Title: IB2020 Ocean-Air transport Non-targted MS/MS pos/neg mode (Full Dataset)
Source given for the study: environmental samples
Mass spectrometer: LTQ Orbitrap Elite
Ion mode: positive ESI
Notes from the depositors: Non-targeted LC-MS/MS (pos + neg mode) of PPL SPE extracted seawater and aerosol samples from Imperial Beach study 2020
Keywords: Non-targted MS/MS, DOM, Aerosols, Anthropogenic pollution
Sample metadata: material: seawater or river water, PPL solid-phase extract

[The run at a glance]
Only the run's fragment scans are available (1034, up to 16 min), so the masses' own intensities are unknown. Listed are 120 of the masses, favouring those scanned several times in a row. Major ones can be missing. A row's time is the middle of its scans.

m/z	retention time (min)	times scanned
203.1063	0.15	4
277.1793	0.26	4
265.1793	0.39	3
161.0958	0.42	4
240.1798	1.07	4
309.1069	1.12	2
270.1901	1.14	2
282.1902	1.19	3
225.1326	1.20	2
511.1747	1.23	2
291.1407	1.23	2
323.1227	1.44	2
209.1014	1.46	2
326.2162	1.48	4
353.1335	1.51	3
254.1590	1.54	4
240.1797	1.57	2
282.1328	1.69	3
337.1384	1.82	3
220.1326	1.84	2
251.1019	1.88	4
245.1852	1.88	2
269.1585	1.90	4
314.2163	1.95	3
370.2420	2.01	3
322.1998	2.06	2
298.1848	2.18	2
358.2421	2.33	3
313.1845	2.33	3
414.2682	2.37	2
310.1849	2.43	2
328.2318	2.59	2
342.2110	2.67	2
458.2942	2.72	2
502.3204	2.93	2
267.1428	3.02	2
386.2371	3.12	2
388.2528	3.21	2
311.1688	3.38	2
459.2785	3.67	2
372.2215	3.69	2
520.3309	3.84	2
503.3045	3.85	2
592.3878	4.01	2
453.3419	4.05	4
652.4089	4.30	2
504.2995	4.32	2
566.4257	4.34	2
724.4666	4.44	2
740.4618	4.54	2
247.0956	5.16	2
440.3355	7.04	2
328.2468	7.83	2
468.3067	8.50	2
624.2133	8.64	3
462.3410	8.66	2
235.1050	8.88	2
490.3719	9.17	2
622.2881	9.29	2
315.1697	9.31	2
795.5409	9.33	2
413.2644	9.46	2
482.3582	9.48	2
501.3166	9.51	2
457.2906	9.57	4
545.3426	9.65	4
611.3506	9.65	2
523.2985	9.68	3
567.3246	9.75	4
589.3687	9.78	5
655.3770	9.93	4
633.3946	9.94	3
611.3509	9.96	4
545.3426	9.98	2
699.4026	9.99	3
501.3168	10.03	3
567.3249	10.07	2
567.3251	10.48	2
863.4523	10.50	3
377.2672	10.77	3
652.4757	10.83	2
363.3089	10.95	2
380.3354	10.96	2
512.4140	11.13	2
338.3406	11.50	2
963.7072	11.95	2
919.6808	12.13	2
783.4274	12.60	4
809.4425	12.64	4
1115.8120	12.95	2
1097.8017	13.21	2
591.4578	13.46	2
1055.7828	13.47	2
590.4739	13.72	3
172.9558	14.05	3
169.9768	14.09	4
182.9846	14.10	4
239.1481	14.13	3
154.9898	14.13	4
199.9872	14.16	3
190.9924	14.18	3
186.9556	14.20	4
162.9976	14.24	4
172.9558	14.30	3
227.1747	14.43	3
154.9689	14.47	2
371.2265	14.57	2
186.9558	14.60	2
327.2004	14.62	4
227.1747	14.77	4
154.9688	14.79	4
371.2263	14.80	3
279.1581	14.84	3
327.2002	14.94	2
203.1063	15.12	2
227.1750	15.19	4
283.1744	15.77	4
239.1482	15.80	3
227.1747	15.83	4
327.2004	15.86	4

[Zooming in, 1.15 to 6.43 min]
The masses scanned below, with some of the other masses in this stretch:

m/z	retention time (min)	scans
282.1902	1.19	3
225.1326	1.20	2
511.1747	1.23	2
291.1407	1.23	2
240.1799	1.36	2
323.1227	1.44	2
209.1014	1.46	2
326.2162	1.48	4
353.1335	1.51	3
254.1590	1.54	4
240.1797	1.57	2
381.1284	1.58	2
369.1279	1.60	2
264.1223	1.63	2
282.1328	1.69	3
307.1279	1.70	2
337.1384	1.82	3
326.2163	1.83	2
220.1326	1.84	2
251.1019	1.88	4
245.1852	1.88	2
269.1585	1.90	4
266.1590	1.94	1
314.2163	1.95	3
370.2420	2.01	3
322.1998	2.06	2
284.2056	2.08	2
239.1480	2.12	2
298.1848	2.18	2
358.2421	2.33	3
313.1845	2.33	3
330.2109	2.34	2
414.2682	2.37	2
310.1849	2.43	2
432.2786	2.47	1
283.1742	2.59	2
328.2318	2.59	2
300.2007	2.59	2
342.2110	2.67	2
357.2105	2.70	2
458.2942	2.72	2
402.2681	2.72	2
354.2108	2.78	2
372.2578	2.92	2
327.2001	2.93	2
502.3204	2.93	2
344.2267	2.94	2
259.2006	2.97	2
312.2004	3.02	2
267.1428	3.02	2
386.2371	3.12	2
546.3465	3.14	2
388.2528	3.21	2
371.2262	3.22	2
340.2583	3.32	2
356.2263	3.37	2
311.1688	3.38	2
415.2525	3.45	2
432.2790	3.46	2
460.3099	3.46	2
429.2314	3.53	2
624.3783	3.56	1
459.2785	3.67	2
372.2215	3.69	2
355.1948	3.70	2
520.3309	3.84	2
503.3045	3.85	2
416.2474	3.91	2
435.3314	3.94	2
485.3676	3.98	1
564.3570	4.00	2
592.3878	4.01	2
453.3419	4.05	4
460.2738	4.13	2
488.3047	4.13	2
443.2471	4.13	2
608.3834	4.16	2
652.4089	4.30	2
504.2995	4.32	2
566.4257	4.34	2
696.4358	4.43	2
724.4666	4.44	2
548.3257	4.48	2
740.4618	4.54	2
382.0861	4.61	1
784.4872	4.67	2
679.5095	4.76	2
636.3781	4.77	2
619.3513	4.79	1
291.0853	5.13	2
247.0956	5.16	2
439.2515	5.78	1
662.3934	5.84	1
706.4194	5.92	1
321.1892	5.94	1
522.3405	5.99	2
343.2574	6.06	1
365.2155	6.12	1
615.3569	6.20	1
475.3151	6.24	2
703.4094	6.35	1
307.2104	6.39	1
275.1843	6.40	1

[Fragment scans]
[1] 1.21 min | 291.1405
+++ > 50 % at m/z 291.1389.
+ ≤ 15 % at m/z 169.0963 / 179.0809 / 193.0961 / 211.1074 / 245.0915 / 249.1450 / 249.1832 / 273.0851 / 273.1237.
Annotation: Tentative composition C11H24NaO7+. Another ion of the same compound would help confirm this.

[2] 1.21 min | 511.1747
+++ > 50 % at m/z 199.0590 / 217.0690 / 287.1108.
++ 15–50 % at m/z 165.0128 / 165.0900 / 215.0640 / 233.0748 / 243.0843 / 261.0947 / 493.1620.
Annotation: Losses from the precursor: H2O to 493.1620. Low-mass fragments fit 165.0900 C10H13O2+. No confident formula. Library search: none.

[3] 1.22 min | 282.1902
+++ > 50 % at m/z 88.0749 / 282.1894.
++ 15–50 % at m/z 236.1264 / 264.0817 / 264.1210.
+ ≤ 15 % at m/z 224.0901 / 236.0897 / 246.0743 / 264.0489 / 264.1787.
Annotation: Ion formula C12H28NO6+; adduct and structure open. A better scan would help confirm this.

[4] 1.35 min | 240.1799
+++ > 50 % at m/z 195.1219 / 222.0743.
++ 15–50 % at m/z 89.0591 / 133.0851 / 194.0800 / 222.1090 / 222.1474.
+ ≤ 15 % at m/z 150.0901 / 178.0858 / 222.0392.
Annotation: [M+NH4]+ of C10H22O5; best candidate, uncertain: 3,6,9,12-Tetraoxatetradecan-1-ol, CCOCCOCCOCCOCCO.

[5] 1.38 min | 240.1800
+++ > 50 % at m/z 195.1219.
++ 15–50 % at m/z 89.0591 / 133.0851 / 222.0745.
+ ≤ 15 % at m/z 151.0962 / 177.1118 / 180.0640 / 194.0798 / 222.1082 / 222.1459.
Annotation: [M+NH4]+ of C10H22O5; best candidate, uncertain: 3,6,9,12-Tetraoxatetradecan-1-ol, CCOCCOCCOCCOCCO. Estimated probability 0.62.
Possible structures for C10H22O5 [M+NH4]+ (probability):
- 3,6,9,12-Tetraoxatetradecan-1-ol, CCOCCOCCOCCOCCO: 0.62
- something else: 0.38
Assigned peaks:
- m/z 89.0591 C4H9O2+
- m/z 151.0962 C6H15O4+ loss of C4H11NO
- m/z 177.1118 C8H17O4+
- m/z 195.1219 C8H19O5+ loss of C2H7N

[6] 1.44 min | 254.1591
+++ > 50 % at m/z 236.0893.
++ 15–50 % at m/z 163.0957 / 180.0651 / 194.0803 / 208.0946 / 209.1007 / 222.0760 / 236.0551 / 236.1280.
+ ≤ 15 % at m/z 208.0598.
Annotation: Tentative composition C11H20N5O2+. A better scan would help confirm this.

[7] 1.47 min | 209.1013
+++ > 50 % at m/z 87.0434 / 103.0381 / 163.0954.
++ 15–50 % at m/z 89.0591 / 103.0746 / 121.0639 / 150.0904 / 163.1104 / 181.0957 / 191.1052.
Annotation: Losses from the precursor: CH2O2 to 163.0954. Tentative formulas, best first: C8H17O6+ 0.91. If right, neutral C8H16O6, [M+H]+. Under C8H17O6+: fragments: 163.0954 C7H15O4+, 103.0746 C5H11O2+, 103.0381 C4H7O3+, 89.0591 C4H9O2+, 87.0434 C4H7O2+. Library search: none.

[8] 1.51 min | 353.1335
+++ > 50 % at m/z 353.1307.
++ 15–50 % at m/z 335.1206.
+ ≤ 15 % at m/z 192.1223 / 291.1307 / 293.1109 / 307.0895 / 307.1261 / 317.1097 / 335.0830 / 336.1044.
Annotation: Tentative composition C16H21N2O7+. A better scan would help confirm this. Estimated probability 0.83.
Assigned peaks:
- m/z 293.1109 C14H17N2O5+ loss of C2H4O2
- m/z 307.0895 C14H15N2O6+ loss of C2H6O
- m/z 307.1261 C15H19N2O5+ loss of CH2O2
- m/z 335.1206 C16H19N2O6+ loss of H2O
- m/z 336.1044 C16H18NO7+ loss of NH3
- m/z 353.1307 C16H21N2O7+ (precursor)

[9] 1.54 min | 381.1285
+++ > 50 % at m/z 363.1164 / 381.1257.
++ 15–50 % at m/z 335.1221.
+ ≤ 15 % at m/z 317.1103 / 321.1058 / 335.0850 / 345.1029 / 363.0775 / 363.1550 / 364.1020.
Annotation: Likely metal adduct ion. Estimated probability 0.64.

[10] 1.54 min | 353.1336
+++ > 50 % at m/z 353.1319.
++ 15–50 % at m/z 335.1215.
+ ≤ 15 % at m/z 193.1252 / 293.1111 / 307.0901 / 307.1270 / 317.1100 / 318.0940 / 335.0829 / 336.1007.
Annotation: Tentative composition C16H21N2O7+. A better scan would help confirm this. Estimated probability 0.82.
Assigned peaks:
- m/z 293.1111 C14H17N2O5+ loss of C2H4O2
- m/z 307.0901 C14H15N2O6+ loss of C2H6O
- m/z 307.1270 C15H19N2O5+ loss of CH2O2
- m/z 317.1100 C16H17N2O5+ loss of 2 H2O
- m/z 318.0940 C16H16NO6+ loss of H2O + NH3
- m/z 335.1215 C16H19N2O6+ loss of H2O
- m/z 353.1319 C16H21N2O7+ (precursor)

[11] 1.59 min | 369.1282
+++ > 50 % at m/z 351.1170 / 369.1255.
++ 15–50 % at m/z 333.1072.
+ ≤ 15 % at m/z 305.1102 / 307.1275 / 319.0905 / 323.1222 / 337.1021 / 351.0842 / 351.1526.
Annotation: Ion C16H21N2O8+, likely [M+H]+ of C16H20N2O8; structure open. Estimated probability 0.84.
Assigned peaks:
- m/z 305.1102 C15H17N2O5+ loss of CH2O2 + H2O
- m/z 307.1275 C15H19N2O5+ loss of CH2O3
- m/z 319.0905 C15H15N2O6+
- m/z 323.1222 C15H19N2O6+ loss of CH2O2
- m/z 351.1170 C16H19N2O7+ loss of H2O
- m/z 369.1255 C16H21N2O8+ (precursor)

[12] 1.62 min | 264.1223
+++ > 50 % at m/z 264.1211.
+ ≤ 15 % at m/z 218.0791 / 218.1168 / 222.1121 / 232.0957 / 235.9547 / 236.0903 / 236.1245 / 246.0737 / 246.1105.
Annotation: Ion C14H18NO4+, likely [M+H]+ of C14H17NO4; structure open. Estimated probability 0.70.
Assigned peaks:
- m/z 218.0791 C12H12NO3+ loss of C2H6O
- m/z 218.1168 C13H16NO2+ loss of CH2O2
- m/z 232.0957 C13H14NO3+ loss of CH4O
- m/z 236.0903 C12H14NO4+ loss of C2H4
- m/z 246.1105 C14H16NO3+ loss of H2O
- m/z 264.1211 C14H18NO4+ (precursor)

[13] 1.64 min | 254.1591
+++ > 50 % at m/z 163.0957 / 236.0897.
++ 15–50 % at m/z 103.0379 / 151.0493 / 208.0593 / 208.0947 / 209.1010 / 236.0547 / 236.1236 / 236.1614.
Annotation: Ion formula C10H24NO6+; adduct and structure open. A better scan would help confirm this.

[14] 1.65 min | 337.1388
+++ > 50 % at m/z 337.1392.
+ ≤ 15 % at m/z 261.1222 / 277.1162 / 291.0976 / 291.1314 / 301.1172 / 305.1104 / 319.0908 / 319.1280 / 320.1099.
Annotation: Losses from the precursor: H2O to 319.1280, 2 H2O to 301.1172, C2H4O2 to 277.1162. No confident formula. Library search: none.

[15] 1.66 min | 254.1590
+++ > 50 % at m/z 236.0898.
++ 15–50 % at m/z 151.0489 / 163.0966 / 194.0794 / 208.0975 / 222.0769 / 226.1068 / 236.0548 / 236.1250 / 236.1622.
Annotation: Ion formula C10H24NO6+; adduct and structure open. A better scan would help confirm this.

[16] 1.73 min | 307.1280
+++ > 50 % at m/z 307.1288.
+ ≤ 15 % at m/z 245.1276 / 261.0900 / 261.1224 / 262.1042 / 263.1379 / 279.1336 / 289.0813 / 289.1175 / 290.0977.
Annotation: Losses from the precursor: H2O to 289.1175, CO2 to 263.1379, CH2O2 to 261.1224. No confident formula. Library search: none.

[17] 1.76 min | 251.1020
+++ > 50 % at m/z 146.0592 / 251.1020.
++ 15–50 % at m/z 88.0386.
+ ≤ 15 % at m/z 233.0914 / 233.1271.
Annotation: Ion C12H15N2O4+, likely [M+H]+ of C12H14N2O4; structure open. Estimated probability 0.79.
Possible structures for C12H14N2O4 [M+H]+ (probability):
- COC(=O)C(N)CC1(O)C(=O)Nc2ccccc21 (in silico): 0.10
- something else: 0.90
Assigned peaks:
- m/z 88.0386 C3H6NO2+
- m/z 146.0592 C9H8NO+
- m/z 251.1020 C12H15N2O4+ (precursor)

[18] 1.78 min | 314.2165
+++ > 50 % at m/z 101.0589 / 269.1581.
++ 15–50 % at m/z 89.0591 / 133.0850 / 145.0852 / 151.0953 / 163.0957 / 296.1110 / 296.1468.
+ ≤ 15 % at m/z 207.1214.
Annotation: Ion C13H32NO7+, likely [M+NH4]+ of C13H28O7; structure open. Estimated probability 0.81.
Assigned peaks:
- m/z 89.0591 C4H9O2+
- m/z 101.0589 C5H9O2+
- m/z 133.0850 C6H13O3+
- m/z 145.0852 C7H13O3+
- m/z 151.0953 C6H15O4+
- m/z 163.0957 C7H15O4+
- m/z 269.1581 C11H25O7+ loss of C2H7N

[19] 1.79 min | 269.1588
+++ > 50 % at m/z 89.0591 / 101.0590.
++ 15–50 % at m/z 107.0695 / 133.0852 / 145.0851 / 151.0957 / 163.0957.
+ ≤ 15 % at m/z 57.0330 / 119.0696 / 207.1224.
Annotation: Low-mass fragments fit 163.0957 C7H15O4+, 151.0957 C6H15O4+, 133.0852 C6H13O3+, 119.0696 C5H11O3+, 107.0695 C4H11O3+, 89.0591 C4H9O2+, 57.0330 C3H5O+. Commonly read as 133.0852 (polyethylene glycol unit), 89.0591 (polyethylene glycol unit), though other structures fit. Tentative formulas, best first: C11H25O7+ 0.47. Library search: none.

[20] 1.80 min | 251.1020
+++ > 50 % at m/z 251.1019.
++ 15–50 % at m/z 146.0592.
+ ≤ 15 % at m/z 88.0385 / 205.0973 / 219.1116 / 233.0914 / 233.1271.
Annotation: Ion C12H15N2O4+, likely [M+H]+ of C12H14N2O4; structure open. Estimated probability 0.77.
Possible structures for C12H14N2O4 [M+H]+ (probability):
- COC(=O)C(N)CC1(O)C(=O)Nc2ccccc21 (in silico): 0.10
- something else: 0.90
Assigned peaks:
- m/z 88.0385 C3H6NO2+
- m/z 146.0592 C9H8NO+
- m/z 233.0914 C12H13N2O3+ loss of H2O
- m/z 251.1019 C12H15N2O4+ (precursor)

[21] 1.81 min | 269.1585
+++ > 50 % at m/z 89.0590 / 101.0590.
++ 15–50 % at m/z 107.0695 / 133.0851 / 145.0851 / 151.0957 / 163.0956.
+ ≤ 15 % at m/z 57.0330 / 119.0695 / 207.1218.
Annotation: Tentative formulas, best first: C11H25O7+ 0.84. If right, neutral C11H24O7, [M+H]+. Under C11H25O7+: fragments: 207.1218 C9H19O5+, 163.0956 C7H15O4+, 151.0957 C6H15O4+, 145.0851 C7H13O3+, 133.0851 C6H13O3+, 119.0695 C5H11O3+, 107.0695 C4H11O3+, 101.0590 C5H9O2+, 89.0590 C4H9O2+, 57.0330 C3H5O+. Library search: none.

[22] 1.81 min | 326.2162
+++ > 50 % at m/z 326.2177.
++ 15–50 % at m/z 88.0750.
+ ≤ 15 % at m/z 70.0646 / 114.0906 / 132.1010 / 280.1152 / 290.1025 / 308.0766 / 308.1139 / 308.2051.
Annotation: Losses from the precursor: H2O to 308.2051. Tentative formulas, best first: C14H32NO7+ 0.82. If right, neutral C14H31NO7, [M+H]+. Under C14H32NO7+: fragment formulas: 308.2051 C14H30NO6+, 132.1010 C6H14NO2+, 114.0906 C6H12NO+, 88.0750 C4H10NO+, 70.0646 C4H8N+. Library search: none.

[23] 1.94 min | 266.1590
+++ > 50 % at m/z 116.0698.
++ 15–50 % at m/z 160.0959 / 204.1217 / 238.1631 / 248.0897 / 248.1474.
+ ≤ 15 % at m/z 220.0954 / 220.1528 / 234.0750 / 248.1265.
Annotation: Ion C11H24NO6+, likely [M+H]+ of C11H23NO6; structure open. Estimated probability 0.86.
Assigned peaks:
- m/z 116.0698 C5H10NO2+
- m/z 160.0959 C7H14NO3+
- m/z 204.1217 C9H18NO4+ loss of C2H6O2
- m/z 220.1528 C10H22NO4+ loss of CH2O2
- m/z 238.1631 C10H24NO5+ loss of CO
- m/z 248.1474 C11H22NO5+ loss of H2O

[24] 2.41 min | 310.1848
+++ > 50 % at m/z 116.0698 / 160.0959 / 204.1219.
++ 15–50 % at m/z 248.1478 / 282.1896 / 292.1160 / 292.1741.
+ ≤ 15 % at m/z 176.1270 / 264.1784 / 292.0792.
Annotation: Ion C13H28NO7+, likely [M+H]+ of C13H27NO7; structure open. Estimated probability 0.96.
Assigned peaks:
- m/z 116.0698 C5H10NO2+
- m/z 160.0959 C7H14NO3+
- m/z 176.1270 C8H18NO3+
- m/z 204.1219 C9H18NO4+
- m/z 248.1478 C11H22NO5+ loss of C2H6O2
- m/z 264.1784 C12H26NO5+ loss of CH2O2
- m/z 282.1896 C12H28NO6+ loss of CO
- m/z 292.1741 C13H26NO6+ loss of H2O

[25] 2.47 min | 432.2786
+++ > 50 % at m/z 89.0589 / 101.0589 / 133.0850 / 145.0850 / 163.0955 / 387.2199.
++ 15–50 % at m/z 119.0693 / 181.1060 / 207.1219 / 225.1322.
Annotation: Ion C18H42NO10+, likely [M+NH4]+ of C18H38O10; structure open. Estimated probability 0.93. Likely class: Organooxygen compounds.
Assigned peaks:
- m/z 89.0589 C4H9O2+
- m/z 101.0589 C5H9O2+
- m/z 119.0693 C5H11O3+
- m/z 133.0850 C6H13O3+
- m/z 145.0850 C7H13O3+
- m/z 163.0955 C7H15O4+
- m/z 181.1060 C7H17O5+
- m/z 207.1219 C9H19O5+
- m/z 225.1322 C9H21O6+
- m/z 387.2199 C16H35O10+ loss of C2H7N

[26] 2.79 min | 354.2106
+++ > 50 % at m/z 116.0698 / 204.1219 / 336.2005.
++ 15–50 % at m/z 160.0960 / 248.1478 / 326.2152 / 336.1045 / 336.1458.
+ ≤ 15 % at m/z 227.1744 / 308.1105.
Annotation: Ion C15H32NO8+, likely [M+H]+ of C15H31NO8; structure open. Estimated probability 0.81.
Assigned peaks:
- m/z 116.0698 C5H10NO2+
- m/z 160.0960 C7H14NO3+
- m/z 204.1219 C9H18NO4+
- m/z 248.1478 C11H22NO5+
- m/z 326.2152 C14H32NO7+ loss of CO

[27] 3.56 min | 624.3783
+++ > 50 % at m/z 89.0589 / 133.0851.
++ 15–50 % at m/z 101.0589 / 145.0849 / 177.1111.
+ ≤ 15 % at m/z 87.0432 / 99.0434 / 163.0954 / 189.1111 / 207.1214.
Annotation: Ion C26H58NO15+, likely [M+NH4]+ of C26H54O15; structure open. Estimated probability 0.96.
Assigned peaks:
- m/z 87.0432 C4H7O2+
- m/z 89.0589 C4H9O2+
- m/z 99.0434 C5H7O2+
- m/z 101.0589 C5H9O2+
- m/z 133.0851 C6H13O3+
- m/z 145.0849 C7H13O3+
- m/z 163.0954 C7H15O4+
- m/z 177.1111 C8H17O4+
- m/z 189.1111 C9H17O4+
- m/z 207.1214 C9H19O5+

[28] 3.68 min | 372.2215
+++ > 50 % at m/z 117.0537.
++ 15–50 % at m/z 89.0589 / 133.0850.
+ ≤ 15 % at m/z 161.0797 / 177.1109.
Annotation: [M+NH4]+ of C15H30O9, probably COC(=O)COCCOCCOCCOCCOCCOCCO. Estimated probability 0.73. Likely class: Carboxylic acids and derivatives.
Possible structures for C15H30O9 [M+NH4]+ (probability):
- COC(=O)COCCOCCOCCOCCOCCOCCO: 0.73
- O=C(O)CCOCCOCCOCCOCCOCCOCCO: 0.05
- something else: 0.22
Assigned peaks:
- m/z 89.0589 C4H9O2+ from *CCOCCO
- m/z 117.0537 C5H9O3+
- m/z 133.0850 C6H13O3+ from *CCOCCOCCO
- m/z 161.0797 C7H13O4+
- m/z 177.1109 C8H17O4+ from *CCOCCOCCOCCO

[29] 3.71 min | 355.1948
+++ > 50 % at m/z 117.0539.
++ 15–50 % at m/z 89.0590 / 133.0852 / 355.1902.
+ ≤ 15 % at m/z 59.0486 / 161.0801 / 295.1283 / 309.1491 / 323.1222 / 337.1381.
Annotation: Elutes with scan 28, and the two masses fit one molecule, C15H30O9, as [M+NH4]+ there and [M+H]+ here. The ion is then C15H31O9+.
Possible structures for C15H30O9 [M+H]+ (probability):
- COC(=O)COCCOCCOCCOCCOCCOCCO: 0.38
- O=C(O)CCOCCOCCOCCOCCOCCOCCO: 0.13
- something else: 0.49
Assigned peaks:
- m/z 59.0486 C3H7O+
- m/z 89.0590 C4H9O2+
- m/z 117.0539 C5H9O3+
- m/z 133.0852 C6H13O3+
- m/z 161.0801 C7H13O4+
- m/z 355.1902 C15H31O9+ (precursor)

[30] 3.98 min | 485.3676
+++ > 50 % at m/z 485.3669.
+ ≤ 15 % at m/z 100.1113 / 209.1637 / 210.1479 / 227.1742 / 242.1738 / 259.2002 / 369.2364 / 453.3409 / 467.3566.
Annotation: Ion C25H49N4O5+, likely [M+H]+ of C25H48N4O5; structure open. Estimated probability 0.95. Likely class: Carboxylic acids and derivatives.
Assigned peaks:
- m/z 100.1113 C6H14N+
- m/z 209.1637 C12H21N2O+
- m/z 210.1479 C12H20NO2+
- m/z 227.1742 C12H23N2O2+
- m/z 242.1738 C13H24NO3+
- m/z 259.2002 C13H27N2O3+
- m/z 369.2364 C19H33N2O5+
- m/z 453.3409 C24H45N4O4+ loss of CH4O
- m/z 467.3566 C25H47N4O4+ loss of H2O
- m/z 485.3669 C25H49N4O5+ (precursor)

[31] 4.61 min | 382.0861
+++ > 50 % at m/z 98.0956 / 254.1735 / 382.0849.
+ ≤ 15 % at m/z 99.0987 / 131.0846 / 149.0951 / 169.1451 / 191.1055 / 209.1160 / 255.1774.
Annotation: Low-mass fragments fit 149.0951 C10H13O+, 131.0846 C10H11+, 98.0956 C6H12N+. No confident formula. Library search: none.

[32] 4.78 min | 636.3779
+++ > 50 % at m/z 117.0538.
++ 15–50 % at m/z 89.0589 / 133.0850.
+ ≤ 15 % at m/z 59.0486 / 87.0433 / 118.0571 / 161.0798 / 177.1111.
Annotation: [M+NH4]+ of C27H54O15, probably COC(=O)COCCOCCOCCOCCOCCOCCOCCOCCOCCOCCOCCOCCO. Estimated probability 0.74. Likely class: Carboxylic acids and derivatives.
Possible structures for C27H54O15 [M+NH4]+ (probability):
- COC(=O)COCCOCCOCCOCCOCCOCCOCCOCCOCCOCCOCCOCCO: 0.74
- O=C(O)CCOCCOCCOCCOCCOCCOCCOCCOCCOCCOCCOCCOCCO: 0.06
- something else: 0.20
Assigned peaks:
- m/z 59.0486 C3H7O+
- m/z 87.0433 C4H7O2+
- m/z 89.0589 C4H9O2+ from *CCOCCO
- m/z 117.0538 C5H9O3+
- m/z 133.0850 C6H13O3+ from *CCOCCOCCO
- m/z 161.0798 C7H13O4+
- m/z 177.1111 C8H17O4+ from *CCOCCOCCOCCO

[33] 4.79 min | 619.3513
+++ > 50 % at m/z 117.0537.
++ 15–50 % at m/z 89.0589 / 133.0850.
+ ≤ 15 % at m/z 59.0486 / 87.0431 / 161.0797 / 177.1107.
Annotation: Appears at about the same time as scan 32, and together they fit one molecule, C27H54O15, as [M+NH4]+ there and [M+H]+ here. That would make the ion C27H55O15+.
Possible structures for C27H54O15 [M+H]+ (probability):
- COC(=O)COCCOCCOCCOCCOCCOCCOCCOCCOCCOCCOCCOCCO: 0.46
- O=C(O)CCOCCOCCOCCOCCOCCOCCOCCOCCOCCOCCOCCOCCO: 0.15
- something else: 0.39
Assigned peaks:
- m/z 59.0486 C3H7O+
- m/z 87.0431 C4H7O2+
- m/z 89.0589 C4H9O2+
- m/z 117.0537 C5H9O3+
- m/z 133.0850 C6H13O3+
- m/z 161.0797 C7H13O4+
- m/z 177.1107 C8H17O4+

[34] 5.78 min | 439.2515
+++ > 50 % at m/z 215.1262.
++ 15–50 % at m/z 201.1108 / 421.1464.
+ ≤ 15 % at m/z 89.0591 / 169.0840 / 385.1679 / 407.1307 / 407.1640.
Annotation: Low-mass fragments fit 89.0591 C4H9O2+. Tentative formulas, best first: C20H39O10+ 0.42. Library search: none.

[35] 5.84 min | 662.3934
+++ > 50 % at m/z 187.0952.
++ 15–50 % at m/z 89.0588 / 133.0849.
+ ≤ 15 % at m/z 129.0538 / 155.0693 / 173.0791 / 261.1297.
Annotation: Ion C29H60NO15+, likely [M+NH4]+ of C29H56O15; structure open. Estimated probability 0.98.
Possible structures for C29H56O15 [M+NH4]+ (probability):
- COC(=O)CCCCC(=O)OCCOCCOCCOCCOCCOCCOCCOCCOCCOCCOCCO (in silico): 0.17
- COCCOCCOCCOCCOCCOCCOCCOCCOCCOCCOCCOC(=O)CCCCC(=O)O: 0.07
- something else: 0.76
Assigned peaks:
- m/z 89.0588 C4H9O2+
- m/z 129.0538 C6H9O3+
- m/z 133.0849 C6H13O3+
- m/z 155.0693 C8H11O3+
- m/z 173.0791 C8H13O4+
- m/z 187.0952 C9H15O4+

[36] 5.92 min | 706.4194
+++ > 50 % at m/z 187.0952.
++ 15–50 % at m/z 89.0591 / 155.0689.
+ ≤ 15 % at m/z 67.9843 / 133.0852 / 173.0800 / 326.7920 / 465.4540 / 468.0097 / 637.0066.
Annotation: Ion C31H64NO16+, likely [M+NH4]+ of C31H60O16; structure open. Estimated probability 0.92.
Possible structures for C31H60O16 [M+NH4]+ (probability):
- COC(=O)CCCCC(=O)OCCOCCOCCOCCOCCOCCOCCOCCOCCOCCOCCOCCO (in silico): 0.13
- COCCOCCOCCOCCOCCOCCOCCOCCOCCOCCOCCOCCOC(=O)CCCCC(=O)O: 0.12
- something else: 0.75
Assigned peaks:
- m/z 89.0591 C4H9O2+
- m/z 133.0852 C6H13O3+
- m/z 155.0689 C8H11O3+
- m/z 173.0800 C8H13O4+
- m/z 187.0952 C9H15O4+

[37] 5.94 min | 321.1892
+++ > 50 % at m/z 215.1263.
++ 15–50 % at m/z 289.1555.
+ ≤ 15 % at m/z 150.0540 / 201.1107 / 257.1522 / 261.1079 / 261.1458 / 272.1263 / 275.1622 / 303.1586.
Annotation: Ion C15H29O7+, likely [M+H]+ of C15H28O7; structure open. Estimated probability 0.94.
Assigned peaks:
- m/z 201.1107 C10H17O4+
- m/z 215.1263 C11H19O4+

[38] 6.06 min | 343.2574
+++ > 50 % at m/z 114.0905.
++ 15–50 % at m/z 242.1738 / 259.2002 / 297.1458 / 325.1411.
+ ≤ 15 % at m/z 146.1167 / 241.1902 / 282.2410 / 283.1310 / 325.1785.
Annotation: Ion C18H35N2O4+, likely [M+H]+ of C18H34N2O4; structure open. Estimated probability 0.98.
Assigned peaks:
- m/z 114.0905 C6H12NO+
- m/z 146.1167 C7H16NO2+
- m/z 241.1902 C13H25N2O2+
- m/z 242.1738 C13H24NO3+
- m/z 259.2002 C13H27N2O3+ loss of C5H8O
- m/z 282.2410 C17H32NO2+ loss of CH3NO2

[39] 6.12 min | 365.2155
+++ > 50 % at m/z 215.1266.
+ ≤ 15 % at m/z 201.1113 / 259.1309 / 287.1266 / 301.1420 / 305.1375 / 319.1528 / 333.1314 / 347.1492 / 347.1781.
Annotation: Tentative composition C17H33O8+. Estimated probability 0.62.
Assigned peaks:
- m/z 201.1113 C10H17O4+
- m/z 215.1266 C11H19O4+

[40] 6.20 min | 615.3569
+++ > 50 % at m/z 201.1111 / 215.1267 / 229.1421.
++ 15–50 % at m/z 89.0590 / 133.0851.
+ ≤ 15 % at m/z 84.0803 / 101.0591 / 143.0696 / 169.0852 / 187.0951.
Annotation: Ion formula C28H55O14+; adduct and structure open. Another ion of the same compound would help confirm this. Estimated probability 0.96.
Assigned peaks:
- m/z 89.0590 C4H9O2+
- m/z 101.0591 C5H9O2+
- m/z 133.0851 C6H13O3+
- m/z 143.0696 C7H11O3+
- m/z 169.0852 C9H13O3+
- m/z 187.0951 C9H15O4+
- m/z 201.1111 C10H17O4+
- m/z 215.1267 C11H19O4+
- m/z 229.1421 C12H21O4+

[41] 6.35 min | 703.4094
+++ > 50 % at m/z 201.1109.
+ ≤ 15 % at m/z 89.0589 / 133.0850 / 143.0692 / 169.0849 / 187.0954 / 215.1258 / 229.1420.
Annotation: Tentative composition C32H63O16+. Another ion of the same compound would help confirm this. Estimated probability 0.55.
Assigned peaks:
- m/z 89.0589 C4H9O2+
- m/z 133.0850 C6H13O3+
- m/z 143.0692 C7H11O3+
- m/z 169.0849 C9H13O3+
- m/z 187.0954 C9H15O4+
- m/z 201.1109 C10H17O4+
- m/z 215.1258 C11H19O4+
- m/z 229.1420 C12H21O4+

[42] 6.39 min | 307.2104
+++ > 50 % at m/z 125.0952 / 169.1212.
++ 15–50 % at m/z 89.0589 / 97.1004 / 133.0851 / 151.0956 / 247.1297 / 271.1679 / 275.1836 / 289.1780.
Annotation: Ion C15H31O6+, likely [M+H]+ of C15H30O6; structure open. Estimated probability 0.97. Likely class: Fatty Acyls.
Possible structures for C15H30O6 [M+H]+ (probability):
- COCCCCCCCC(=O)OCCOCCOCCO (in silico): 0.07
- COC(=O)CCCCCCCOCCOCCOCCO (in silico): 0.03
- something else: 0.90
Assigned peaks:
- m/z 89.0589 C4H9O2+
- m/z 97.1004 C7H13+
- m/z 125.0952 C8H13O+
- m/z 133.0851 C6H13O3+
- m/z 151.0956 C6H15O4+
- m/z 275.1836 C14H27O5+ loss of CH4O

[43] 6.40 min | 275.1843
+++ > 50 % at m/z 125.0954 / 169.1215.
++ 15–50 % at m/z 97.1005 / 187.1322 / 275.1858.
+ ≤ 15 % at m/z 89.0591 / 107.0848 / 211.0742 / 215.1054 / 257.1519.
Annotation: Ion formula C14H27O5+; adduct and structure open. Estimated probability 1.00.
Assigned peaks:
- m/z 89.0591 C4H9O2+
- m/z 97.1005 C7H13+
- m/z 107.0848 C8H11+
- m/z 125.0954 C8H13O+
- m/z 169.1215 C10H17O2+
- m/z 187.1322 C10H19O3+ loss of C4H8O2
- m/z 275.1858 C14H27O5+ (precursor)

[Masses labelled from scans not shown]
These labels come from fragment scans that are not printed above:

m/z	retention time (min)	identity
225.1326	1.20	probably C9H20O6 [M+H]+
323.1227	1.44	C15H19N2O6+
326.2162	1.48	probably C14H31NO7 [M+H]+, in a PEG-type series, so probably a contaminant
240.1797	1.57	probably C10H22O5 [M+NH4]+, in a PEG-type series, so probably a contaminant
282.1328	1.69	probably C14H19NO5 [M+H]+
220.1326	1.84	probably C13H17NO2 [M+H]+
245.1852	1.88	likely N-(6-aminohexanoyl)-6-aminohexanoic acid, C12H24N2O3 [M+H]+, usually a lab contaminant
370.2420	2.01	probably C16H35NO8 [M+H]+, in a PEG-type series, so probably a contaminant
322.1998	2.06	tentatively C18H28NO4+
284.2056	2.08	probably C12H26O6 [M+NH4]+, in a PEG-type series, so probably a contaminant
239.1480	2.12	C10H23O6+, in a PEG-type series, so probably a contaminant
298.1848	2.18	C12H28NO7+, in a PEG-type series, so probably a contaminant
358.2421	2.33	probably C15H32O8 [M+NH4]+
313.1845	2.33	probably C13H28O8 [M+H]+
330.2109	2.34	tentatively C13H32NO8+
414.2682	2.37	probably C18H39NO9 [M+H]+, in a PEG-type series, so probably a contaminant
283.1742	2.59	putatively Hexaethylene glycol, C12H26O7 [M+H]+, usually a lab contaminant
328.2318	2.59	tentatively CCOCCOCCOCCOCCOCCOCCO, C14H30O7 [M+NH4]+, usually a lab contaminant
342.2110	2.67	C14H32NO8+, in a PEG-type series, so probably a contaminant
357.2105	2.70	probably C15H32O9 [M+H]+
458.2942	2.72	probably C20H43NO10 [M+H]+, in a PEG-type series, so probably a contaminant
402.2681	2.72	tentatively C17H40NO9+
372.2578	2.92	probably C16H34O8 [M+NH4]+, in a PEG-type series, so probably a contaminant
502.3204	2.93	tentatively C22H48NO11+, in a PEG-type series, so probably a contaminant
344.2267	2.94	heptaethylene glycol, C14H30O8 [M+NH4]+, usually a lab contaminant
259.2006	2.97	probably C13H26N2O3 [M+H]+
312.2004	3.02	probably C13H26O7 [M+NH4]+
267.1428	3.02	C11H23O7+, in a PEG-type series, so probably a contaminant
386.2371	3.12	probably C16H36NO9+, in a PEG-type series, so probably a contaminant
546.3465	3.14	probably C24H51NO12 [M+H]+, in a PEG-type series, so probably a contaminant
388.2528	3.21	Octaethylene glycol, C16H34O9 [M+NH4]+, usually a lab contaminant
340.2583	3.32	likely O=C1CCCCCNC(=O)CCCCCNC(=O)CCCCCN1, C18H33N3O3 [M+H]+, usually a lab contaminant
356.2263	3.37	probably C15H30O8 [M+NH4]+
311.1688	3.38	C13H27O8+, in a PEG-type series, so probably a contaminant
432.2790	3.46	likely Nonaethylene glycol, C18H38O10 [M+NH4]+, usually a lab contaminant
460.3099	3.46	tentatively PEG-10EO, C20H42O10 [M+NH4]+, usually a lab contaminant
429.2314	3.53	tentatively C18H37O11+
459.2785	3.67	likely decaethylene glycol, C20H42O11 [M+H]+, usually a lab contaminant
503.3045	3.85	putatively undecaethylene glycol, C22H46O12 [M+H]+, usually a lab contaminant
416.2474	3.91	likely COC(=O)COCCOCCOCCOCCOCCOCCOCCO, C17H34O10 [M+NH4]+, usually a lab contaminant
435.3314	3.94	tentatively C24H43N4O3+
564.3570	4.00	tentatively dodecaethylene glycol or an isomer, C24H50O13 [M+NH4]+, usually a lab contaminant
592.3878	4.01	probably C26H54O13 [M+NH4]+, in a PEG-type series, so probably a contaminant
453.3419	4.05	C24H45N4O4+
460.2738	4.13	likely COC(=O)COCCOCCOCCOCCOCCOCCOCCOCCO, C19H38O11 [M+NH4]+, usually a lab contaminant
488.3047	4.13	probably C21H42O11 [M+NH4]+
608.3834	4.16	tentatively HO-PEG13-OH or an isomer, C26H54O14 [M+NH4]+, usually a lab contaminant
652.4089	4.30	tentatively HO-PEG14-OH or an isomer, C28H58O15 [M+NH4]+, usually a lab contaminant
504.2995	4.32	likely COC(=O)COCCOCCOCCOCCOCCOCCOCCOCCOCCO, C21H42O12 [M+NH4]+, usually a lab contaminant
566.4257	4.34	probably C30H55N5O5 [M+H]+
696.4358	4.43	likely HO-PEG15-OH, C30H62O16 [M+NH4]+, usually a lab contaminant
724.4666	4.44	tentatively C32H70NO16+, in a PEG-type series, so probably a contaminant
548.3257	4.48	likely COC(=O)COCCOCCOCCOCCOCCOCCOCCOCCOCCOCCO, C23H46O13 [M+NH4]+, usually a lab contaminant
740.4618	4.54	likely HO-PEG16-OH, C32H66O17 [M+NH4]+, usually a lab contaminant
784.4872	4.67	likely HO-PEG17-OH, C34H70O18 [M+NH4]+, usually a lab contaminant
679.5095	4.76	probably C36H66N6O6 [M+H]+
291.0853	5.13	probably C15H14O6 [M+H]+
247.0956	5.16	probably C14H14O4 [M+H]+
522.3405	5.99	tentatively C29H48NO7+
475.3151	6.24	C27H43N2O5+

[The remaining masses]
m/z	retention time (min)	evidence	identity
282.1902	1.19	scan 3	probably C12H28NO6+, in a PEG-type series, so probably a contaminant
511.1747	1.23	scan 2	no label
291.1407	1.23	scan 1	tentatively C11H24NaO7+
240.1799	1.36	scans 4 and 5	tentatively 3,6,9,12-Tetraoxatetradecan-1-ol, C10H22O5 [M+NH4]+, usually a lab contaminant
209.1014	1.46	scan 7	no label
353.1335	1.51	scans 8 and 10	tentatively C16H21N2O7+
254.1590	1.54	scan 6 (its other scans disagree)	tentatively C11H20N5O2+
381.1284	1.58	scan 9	probably a metal adduct ion
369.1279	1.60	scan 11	probably C16H20N2O8 [M+H]+
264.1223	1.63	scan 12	probably C14H17NO4 [M+H]+
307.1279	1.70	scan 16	no label
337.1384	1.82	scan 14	no label
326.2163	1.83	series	likely an ethoxylated polymer, in a series with steps of C2H4O
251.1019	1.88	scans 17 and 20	probably C12H14N2O4 [M+H]+
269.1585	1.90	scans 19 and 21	no label
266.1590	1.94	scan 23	probably C11H23NO6 [M+H]+
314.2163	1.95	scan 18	probably C13H28O7 [M+NH4]+
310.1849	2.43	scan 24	probably C13H27NO7 [M+H]+
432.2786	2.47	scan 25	probably C18H38O10 [M+NH4]+
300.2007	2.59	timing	probably [M+NH4]+ of the molecule that gives 283.1742 (putatively Hexaethylene glycol), usually a lab contaminant
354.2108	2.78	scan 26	probably C15H31NO8 [M+H]+
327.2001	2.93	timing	probably [M+H]+ of the molecule that gives 344.2267 (heptaethylene glycol), usually a lab contaminant
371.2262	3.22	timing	probably [M+H]+ of the molecule that gives 388.2528 (Octaethylene glycol), usually a lab contaminant
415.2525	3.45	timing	probably [M+H]+ of the molecule that gives 432.2790 (likely Nonaethylene glycol), usually a lab contaminant
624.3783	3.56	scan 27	probably C26H54O15 [M+NH4]+
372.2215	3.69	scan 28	likely COC(=O)COCCOCCOCCOCCOCCOCCO, C15H30O9 [M+NH4]+, usually a lab contaminant
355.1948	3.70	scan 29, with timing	probably [M+H]+ of the molecule that gives 372.2215 (likely COC(=O)COCCOCCOCCOCCOCCOCCO), usually a lab contaminant
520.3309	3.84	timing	probably [M+NH4]+ of the molecule that gives 503.3045 (putatively undecaethylene glycol), usually a lab contaminant
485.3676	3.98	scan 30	probably C25H48N4O5 [M+H]+
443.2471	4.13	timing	probably [M+H]+ of the molecule that gives 460.2738 (likely COC(=O)COCCOCCOCCOCCOCCOCCOCCOCCO), usually a lab contaminant
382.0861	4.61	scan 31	no label
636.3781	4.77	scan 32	likely COC(=O)COCCOCCOCCOCCOCCOCCOCCOCCOCCOCCOCCOCCO, C27H54O15 [M+NH4]+, usually a lab contaminant
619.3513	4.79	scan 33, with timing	probably [M+H]+ of the molecule that gives 636.3781 (C27H54O15), usually a lab contaminant
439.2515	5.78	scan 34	no label
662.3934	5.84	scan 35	probably C29H56O15 [M+NH4]+
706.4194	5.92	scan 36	probably C31H60O16 [M+NH4]+
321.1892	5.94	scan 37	probably C15H28O7 [M+H]+
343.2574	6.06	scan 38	probably C18H34N2O4 [M+H]+
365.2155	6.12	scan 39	tentatively C17H33O8+
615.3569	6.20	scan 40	probably C28H55O14+
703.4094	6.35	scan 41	tentatively C32H63O16+
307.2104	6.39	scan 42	probably C15H30O6 [M+H]+
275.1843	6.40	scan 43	C14H27O5+

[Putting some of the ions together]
- At 2.59 min, 2 masses probably come from one molecule, putatively Hexaethylene glycol (C12H26O7), usually a lab contaminant: 283.1742 [M+H]+ and 300.2007 [M+NH4]+.
- At 2.94 min, 2 masses probably come from one molecule, heptaethylene glycol (C14H30O8), usually a lab contaminant: 344.2267 [M+NH4]+ and 327.2001 [M+H]+.
- At 3.21 min, 2 masses probably come from one molecule, Octaethylene glycol (C16H34O9), usually a lab contaminant: 388.2528 [M+NH4]+ and 371.2262 [M+H]+.
- At 3.46 min, 2 masses probably come from one molecule, likely Nonaethylene glycol (C18H38O10), usually a lab contaminant: 432.2790 [M+NH4]+ and 415.2525 [M+H]+.
- At 3.69 min, 2 masses probably come from one molecule, likely COC(=O)COCCOCCOCCOCCOCCOCCO (C15H30O9), usually a lab contaminant: 372.2215 [M+NH4]+ and 355.1948 [M+H]+.
- At 3.85 min, 2 masses probably come from one molecule, putatively undecaethylene glycol (C22H46O12), usually a lab contaminant: 503.3045 [M+H]+ and 520.3309 [M+NH4]+.
- At 4.13 min, 2 masses probably come from one molecule, likely COC(=O)COCCOCCOCCOCCOCCOCCOCCOCCO (C19H38O11), usually a lab contaminant: 460.2738 [M+NH4]+ and 443.2471 [M+H]+.
- At 4.77 min, 2 masses probably come from one molecule, likely COC(=O)COCCOCCOCCOCCOCCOCCOCCOCCOCCOCCOCCOCCO (C27H54O15), usually a lab contaminant: 636.3781 [M+NH4]+ and 619.3513 [M+H]+.